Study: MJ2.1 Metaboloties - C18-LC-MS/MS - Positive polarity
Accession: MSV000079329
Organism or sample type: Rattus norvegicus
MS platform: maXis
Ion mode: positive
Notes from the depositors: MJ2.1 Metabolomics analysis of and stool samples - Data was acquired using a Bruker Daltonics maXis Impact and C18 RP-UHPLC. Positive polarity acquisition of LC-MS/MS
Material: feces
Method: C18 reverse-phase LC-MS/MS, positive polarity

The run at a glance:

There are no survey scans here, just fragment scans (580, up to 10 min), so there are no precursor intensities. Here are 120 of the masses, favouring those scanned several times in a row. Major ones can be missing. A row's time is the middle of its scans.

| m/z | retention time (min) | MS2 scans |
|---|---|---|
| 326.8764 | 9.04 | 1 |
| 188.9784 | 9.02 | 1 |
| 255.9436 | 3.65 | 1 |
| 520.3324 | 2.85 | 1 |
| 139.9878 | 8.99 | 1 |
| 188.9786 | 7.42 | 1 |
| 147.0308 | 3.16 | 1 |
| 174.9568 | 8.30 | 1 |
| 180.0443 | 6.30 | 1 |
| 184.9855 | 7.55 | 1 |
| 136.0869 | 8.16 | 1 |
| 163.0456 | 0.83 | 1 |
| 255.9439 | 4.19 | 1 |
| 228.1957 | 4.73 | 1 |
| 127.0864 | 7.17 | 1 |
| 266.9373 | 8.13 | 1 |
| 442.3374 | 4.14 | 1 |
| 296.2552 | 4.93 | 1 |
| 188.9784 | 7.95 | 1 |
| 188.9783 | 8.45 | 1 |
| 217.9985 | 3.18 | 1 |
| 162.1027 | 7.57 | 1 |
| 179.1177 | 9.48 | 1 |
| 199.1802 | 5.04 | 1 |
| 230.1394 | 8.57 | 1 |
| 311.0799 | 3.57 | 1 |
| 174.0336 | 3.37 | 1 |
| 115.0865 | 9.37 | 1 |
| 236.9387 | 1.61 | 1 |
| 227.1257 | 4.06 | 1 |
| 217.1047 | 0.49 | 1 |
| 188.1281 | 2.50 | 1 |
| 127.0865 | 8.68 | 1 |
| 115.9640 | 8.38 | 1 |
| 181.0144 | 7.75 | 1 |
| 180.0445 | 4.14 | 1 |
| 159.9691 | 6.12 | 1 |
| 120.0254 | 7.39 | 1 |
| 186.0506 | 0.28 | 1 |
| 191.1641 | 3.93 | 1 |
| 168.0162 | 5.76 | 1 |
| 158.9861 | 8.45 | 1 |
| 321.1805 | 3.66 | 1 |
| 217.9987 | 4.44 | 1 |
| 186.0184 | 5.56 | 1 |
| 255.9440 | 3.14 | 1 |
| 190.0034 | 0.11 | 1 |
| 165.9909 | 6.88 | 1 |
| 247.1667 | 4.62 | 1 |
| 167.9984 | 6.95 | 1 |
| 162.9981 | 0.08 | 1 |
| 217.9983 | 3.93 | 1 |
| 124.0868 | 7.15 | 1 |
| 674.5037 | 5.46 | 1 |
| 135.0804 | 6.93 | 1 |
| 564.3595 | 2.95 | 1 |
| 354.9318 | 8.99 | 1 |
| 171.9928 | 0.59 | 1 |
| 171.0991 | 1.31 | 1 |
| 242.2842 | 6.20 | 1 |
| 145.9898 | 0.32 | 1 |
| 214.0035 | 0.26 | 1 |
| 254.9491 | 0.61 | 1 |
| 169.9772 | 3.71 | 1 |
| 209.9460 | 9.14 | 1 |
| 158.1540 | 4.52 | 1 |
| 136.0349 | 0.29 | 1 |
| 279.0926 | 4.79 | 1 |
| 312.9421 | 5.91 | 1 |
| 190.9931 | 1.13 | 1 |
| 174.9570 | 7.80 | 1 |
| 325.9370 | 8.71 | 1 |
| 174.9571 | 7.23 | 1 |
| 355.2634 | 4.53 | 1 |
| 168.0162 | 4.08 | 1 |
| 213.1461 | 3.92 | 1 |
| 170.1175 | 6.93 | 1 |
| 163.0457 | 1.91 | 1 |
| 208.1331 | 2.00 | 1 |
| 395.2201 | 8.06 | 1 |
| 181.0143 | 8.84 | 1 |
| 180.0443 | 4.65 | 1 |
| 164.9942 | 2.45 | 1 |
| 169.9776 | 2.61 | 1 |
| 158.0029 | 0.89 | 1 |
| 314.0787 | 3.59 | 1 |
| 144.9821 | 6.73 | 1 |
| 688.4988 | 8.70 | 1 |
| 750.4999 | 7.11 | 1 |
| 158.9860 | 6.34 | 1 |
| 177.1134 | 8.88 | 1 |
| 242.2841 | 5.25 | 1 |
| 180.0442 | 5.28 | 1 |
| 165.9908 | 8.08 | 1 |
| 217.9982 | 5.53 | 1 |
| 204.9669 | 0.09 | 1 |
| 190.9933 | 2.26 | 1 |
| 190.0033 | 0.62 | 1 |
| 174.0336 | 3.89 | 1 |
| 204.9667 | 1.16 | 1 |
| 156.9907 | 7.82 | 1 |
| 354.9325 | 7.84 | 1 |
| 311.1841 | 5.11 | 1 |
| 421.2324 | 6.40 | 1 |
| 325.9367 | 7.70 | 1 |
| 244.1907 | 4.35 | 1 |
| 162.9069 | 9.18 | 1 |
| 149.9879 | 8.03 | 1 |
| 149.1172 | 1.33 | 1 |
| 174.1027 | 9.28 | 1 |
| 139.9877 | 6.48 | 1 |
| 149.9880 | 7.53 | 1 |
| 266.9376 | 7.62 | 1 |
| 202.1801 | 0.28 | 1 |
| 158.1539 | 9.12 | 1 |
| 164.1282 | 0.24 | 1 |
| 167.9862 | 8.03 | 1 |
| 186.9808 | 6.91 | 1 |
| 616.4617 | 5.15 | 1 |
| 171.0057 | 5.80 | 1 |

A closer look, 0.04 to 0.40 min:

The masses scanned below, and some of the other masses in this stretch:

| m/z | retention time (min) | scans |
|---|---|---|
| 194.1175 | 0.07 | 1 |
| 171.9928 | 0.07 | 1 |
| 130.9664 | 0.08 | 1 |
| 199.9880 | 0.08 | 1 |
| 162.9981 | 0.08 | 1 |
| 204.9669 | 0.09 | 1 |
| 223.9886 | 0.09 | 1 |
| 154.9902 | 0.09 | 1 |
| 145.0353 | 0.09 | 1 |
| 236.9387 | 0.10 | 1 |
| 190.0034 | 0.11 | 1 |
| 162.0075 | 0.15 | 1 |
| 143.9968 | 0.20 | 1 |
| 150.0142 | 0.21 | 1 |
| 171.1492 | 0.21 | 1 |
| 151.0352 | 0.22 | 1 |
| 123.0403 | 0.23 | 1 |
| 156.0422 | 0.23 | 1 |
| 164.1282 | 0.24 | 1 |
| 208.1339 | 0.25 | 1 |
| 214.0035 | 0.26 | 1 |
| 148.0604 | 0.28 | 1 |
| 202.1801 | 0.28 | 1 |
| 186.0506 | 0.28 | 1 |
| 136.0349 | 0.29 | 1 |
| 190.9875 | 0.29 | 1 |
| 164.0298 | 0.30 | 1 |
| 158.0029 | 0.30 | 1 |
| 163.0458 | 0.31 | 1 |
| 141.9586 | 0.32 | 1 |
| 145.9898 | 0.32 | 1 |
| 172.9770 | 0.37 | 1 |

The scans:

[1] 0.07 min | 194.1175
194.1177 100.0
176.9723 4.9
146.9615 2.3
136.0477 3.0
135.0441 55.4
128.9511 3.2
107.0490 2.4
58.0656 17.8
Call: Tentatively (4-carboxyphenyl)methyl-trimethylazanium, C[N+](C)(C)Cc1ccc(C(=O)O)cc1 (C11H16NO2, [M]+).
Structure candidates for C11H16NO2 [M]+, most likely first:
(4-carboxyphenyl)methyl-trimethylazanium, C[N+](C)(C)Cc1ccc(C(=O)O)cc1: 0.57
(3-carboxyphenyl)methyl-trimethylazanium, C[N+](C)(C)Cc1cccc(C(=O)O)c1: 0.06
other: 0.37
Peak assignments:
194.1177 precursor
135.0441 C8H7O2+ (C3H9N lost)
107.0490 C7H7O+ (C4H9NO lost)
58.0656 C3H8N+

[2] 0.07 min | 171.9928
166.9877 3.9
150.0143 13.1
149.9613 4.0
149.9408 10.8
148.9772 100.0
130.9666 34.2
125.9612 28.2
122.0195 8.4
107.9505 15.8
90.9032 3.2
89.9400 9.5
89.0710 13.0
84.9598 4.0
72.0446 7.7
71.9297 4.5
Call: Likely inorganic or metal-containing ion.

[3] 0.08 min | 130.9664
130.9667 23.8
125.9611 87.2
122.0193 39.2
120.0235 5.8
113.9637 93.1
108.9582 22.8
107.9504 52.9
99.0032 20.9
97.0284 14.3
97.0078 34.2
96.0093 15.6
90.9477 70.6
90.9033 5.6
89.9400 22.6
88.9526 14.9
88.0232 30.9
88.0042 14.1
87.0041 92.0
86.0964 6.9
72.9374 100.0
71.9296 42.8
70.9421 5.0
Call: Likely iron adduct ion: FeC2H5NO2+.

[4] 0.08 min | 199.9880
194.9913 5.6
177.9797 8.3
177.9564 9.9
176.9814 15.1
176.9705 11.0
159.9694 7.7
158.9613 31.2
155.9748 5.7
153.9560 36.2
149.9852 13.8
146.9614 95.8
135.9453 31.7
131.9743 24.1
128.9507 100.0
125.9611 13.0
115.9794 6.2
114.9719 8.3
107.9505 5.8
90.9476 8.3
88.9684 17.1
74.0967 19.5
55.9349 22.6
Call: Likely inorganic or metal-containing ion.

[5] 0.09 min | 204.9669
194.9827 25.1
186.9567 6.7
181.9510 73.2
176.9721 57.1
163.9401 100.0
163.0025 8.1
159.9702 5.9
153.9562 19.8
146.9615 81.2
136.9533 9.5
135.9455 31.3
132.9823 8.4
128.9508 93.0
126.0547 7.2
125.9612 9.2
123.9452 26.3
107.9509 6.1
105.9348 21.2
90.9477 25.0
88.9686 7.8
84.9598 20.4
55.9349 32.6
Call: Likely inorganic or metal-containing ion.

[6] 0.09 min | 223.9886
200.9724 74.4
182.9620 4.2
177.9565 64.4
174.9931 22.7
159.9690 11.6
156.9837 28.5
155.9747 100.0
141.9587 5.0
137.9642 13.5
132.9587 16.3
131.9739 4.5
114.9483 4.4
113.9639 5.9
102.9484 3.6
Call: Likely inorganic or metal-containing ion.

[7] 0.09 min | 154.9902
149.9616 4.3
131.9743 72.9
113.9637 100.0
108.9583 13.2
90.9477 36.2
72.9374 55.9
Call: Likely inorganic or metal-containing ion.

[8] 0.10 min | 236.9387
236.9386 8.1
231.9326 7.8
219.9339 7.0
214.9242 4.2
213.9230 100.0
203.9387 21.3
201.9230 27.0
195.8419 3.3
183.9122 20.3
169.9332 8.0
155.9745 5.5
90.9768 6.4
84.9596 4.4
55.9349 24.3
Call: Likely inorganic or metal-containing ion.

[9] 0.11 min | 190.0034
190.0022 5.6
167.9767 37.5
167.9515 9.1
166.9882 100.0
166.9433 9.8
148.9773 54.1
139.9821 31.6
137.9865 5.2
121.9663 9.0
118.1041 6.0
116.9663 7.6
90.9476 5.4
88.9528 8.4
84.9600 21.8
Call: Likely inorganic or metal-containing ion.

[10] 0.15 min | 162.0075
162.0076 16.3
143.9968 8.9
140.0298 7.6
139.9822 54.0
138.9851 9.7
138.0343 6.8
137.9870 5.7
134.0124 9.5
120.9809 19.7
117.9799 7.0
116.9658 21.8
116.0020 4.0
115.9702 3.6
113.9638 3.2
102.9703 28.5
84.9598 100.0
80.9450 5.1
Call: Likely inorganic or metal-containing ion.

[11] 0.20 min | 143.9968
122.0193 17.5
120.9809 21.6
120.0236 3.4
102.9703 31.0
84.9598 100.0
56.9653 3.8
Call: Likely inorganic or metal-containing ion.

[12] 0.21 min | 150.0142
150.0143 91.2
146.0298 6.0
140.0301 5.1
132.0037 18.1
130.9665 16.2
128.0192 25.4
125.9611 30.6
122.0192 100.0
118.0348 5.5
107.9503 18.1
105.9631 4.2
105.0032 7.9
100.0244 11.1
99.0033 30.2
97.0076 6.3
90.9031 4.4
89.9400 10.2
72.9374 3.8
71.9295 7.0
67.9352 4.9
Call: Precursor loses H2O to 132.0037, CO to 122.0192.

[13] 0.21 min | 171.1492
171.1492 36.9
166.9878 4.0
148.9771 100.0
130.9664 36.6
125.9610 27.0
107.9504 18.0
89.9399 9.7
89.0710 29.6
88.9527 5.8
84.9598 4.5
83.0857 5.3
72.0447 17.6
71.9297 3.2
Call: Tentative composition C9H19N2O+. Much of the strong signal is not assigned to this ion.

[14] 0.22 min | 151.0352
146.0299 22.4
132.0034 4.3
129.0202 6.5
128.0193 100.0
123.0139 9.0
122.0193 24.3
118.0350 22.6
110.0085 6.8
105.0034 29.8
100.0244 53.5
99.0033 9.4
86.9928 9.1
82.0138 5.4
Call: Likely magnesium adduct ion: MgC5H7N2O2+.

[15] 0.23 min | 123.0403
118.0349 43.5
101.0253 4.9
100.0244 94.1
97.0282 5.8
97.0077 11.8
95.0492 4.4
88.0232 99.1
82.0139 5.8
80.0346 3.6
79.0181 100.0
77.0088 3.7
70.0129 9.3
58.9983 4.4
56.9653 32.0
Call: Likely magnesium adduct ion: MgC4H7N2O+. This scan alone may not settle the call.

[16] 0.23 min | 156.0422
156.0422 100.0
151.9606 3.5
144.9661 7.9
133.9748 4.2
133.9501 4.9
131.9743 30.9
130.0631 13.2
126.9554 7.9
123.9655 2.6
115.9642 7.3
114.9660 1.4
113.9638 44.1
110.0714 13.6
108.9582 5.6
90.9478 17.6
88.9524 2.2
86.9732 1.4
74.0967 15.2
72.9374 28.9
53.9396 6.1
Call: Tentative composition C3H11NO4P+. The call may need more than this one scan. Much of the strong signal is not assigned to this ion.

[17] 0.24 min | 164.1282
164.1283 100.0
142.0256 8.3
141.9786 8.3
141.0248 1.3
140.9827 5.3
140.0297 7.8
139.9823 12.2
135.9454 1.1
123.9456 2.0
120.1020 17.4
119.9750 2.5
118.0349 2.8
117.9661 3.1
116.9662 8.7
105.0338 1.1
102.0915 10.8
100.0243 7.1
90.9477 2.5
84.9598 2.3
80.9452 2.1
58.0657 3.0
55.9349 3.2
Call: C7H18NO3+; most likely C7H17NO3 as [M+H]+. No structure assigned.

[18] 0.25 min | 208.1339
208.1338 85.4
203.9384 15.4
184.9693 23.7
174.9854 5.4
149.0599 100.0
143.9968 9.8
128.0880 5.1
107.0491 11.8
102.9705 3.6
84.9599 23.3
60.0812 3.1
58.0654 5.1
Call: Tentative composition C12H18NO2+. The call may need more than this one scan.
Peak assignments:
208.1338 precursor
149.0599 C9H9O2+ (C3H9N lost)
107.0491 C7H7O+
58.0654 C3H8N+

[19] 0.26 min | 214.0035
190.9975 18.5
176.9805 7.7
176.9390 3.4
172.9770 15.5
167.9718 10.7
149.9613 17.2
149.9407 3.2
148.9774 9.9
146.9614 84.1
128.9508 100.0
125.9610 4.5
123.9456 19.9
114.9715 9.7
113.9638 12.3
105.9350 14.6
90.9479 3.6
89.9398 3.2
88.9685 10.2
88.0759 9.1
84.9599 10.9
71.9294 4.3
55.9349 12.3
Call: Likely inorganic or metal-containing ion.

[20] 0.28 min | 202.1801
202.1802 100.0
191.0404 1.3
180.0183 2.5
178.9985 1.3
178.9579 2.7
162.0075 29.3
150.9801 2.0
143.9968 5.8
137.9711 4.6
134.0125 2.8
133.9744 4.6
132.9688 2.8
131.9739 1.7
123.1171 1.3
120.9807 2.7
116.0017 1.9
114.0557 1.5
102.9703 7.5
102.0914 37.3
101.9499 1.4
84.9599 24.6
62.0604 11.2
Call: Tentatively 4-Hydroxy-1-(2-hydroxyethyl)-2,2,6,6-tetramethylpiperidine, CC1(C)CC(O)CC(C)(C)N1CCO (C11H23NO2, [M+H]+).

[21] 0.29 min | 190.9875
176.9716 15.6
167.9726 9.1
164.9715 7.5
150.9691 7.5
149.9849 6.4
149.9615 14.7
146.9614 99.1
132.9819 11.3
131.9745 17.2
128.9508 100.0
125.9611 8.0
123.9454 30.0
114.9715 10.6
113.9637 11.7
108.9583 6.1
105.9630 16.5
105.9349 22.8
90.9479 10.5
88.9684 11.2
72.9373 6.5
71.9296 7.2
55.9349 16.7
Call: Likely inorganic or metal-containing ion.

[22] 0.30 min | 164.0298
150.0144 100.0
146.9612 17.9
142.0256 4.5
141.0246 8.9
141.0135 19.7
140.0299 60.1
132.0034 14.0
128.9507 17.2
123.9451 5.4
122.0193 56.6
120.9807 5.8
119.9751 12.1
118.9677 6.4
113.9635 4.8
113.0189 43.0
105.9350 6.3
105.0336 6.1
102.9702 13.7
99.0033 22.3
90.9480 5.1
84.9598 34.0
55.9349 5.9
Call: Precursor loses CH4O to 132.0034, C2H2O to 122.0193.

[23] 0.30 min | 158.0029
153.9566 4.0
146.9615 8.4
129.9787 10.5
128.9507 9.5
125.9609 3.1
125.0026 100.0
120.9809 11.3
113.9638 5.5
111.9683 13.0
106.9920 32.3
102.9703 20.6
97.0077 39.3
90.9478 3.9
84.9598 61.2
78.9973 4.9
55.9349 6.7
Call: Likely calcium adduct ion: CaC6H4N3+.

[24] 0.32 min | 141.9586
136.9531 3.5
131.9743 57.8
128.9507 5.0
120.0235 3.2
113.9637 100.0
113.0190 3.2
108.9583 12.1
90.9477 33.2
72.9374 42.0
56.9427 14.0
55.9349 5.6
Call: Likely inorganic or metal-containing ion.

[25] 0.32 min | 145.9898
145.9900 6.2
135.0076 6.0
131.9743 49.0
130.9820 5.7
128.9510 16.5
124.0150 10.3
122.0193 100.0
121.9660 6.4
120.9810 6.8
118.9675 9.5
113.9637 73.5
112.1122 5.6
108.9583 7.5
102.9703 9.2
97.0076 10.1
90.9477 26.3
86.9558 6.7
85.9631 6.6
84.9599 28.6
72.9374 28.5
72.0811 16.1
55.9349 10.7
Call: Likely inorganic or metal-containing ion.

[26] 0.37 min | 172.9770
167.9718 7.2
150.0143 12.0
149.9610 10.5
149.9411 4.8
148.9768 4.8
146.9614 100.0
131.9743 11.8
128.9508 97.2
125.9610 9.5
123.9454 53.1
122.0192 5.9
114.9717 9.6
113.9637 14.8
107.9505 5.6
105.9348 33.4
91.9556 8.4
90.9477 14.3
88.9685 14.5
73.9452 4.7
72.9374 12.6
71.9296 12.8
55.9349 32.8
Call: Likely inorganic or metal-containing ion.

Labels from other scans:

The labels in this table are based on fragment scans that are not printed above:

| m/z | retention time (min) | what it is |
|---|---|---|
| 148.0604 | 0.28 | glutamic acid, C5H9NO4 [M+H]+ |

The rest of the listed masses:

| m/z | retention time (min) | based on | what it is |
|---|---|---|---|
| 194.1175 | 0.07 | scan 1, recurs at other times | tentatively (4-carboxyphenyl)methyl-trimethylazanium, C11H16NO2 [M]+, usually a lab contaminant (perhaps background, or a peak's tail) |
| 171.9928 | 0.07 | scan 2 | probably an inorganic or metal-containing ion |
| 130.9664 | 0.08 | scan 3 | probably an iron adduct ion |
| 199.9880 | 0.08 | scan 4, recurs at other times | probably an inorganic or metal-containing ion (perhaps background, or a peak's tail) |
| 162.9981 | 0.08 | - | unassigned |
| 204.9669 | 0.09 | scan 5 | probably an inorganic or metal-containing ion |
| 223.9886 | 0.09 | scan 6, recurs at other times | probably an inorganic or metal-containing ion (perhaps background, or a peak's tail) |
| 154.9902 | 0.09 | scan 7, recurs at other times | probably an inorganic or metal-containing ion (perhaps background, or a peak's tail) |
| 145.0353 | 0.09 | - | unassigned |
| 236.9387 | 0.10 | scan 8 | probably an inorganic or metal-containing ion |
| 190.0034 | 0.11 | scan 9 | probably an inorganic or metal-containing ion |
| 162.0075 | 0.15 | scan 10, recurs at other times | probably an inorganic or metal-containing ion (perhaps background, or a peak's tail) |
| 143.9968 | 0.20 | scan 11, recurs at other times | probably an inorganic or metal-containing ion (perhaps background, or a peak's tail) |
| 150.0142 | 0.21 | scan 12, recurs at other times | unassigned (perhaps background, or a peak's tail) |
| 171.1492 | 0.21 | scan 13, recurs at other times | tentatively C9H19N2O+ (the spectrum may be mixed) (perhaps background, or a peak's tail) |
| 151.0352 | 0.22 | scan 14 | probably a magnesium adduct ion |
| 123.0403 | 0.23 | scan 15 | probably a magnesium adduct ion |
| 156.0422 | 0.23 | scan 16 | tentatively C3H11NO4P+ (the spectrum may be mixed) |
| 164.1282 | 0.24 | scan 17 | probably C7H17NO3 [M+H]+ |
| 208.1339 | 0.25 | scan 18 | tentatively C12H18NO2+ |
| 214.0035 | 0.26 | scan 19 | probably an inorganic or metal-containing ion |
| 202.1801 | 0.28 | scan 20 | tentatively 4-Hydroxy-1-(2-hydroxyethyl)-2,2,6,6-tetramethylpiperidine, C11H23NO2 [M+H]+, usually a lab contaminant |
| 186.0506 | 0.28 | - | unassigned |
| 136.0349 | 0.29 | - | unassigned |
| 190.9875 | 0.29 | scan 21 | probably an inorganic or metal-containing ion |
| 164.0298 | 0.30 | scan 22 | unassigned |
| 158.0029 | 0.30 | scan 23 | probably a calcium adduct ion |
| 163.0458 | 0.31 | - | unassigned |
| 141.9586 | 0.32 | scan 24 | probably an inorganic or metal-containing ion |
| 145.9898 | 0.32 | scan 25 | probably an inorganic or metal-containing ion |
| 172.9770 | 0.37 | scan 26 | probably an inorganic or metal-containing ion |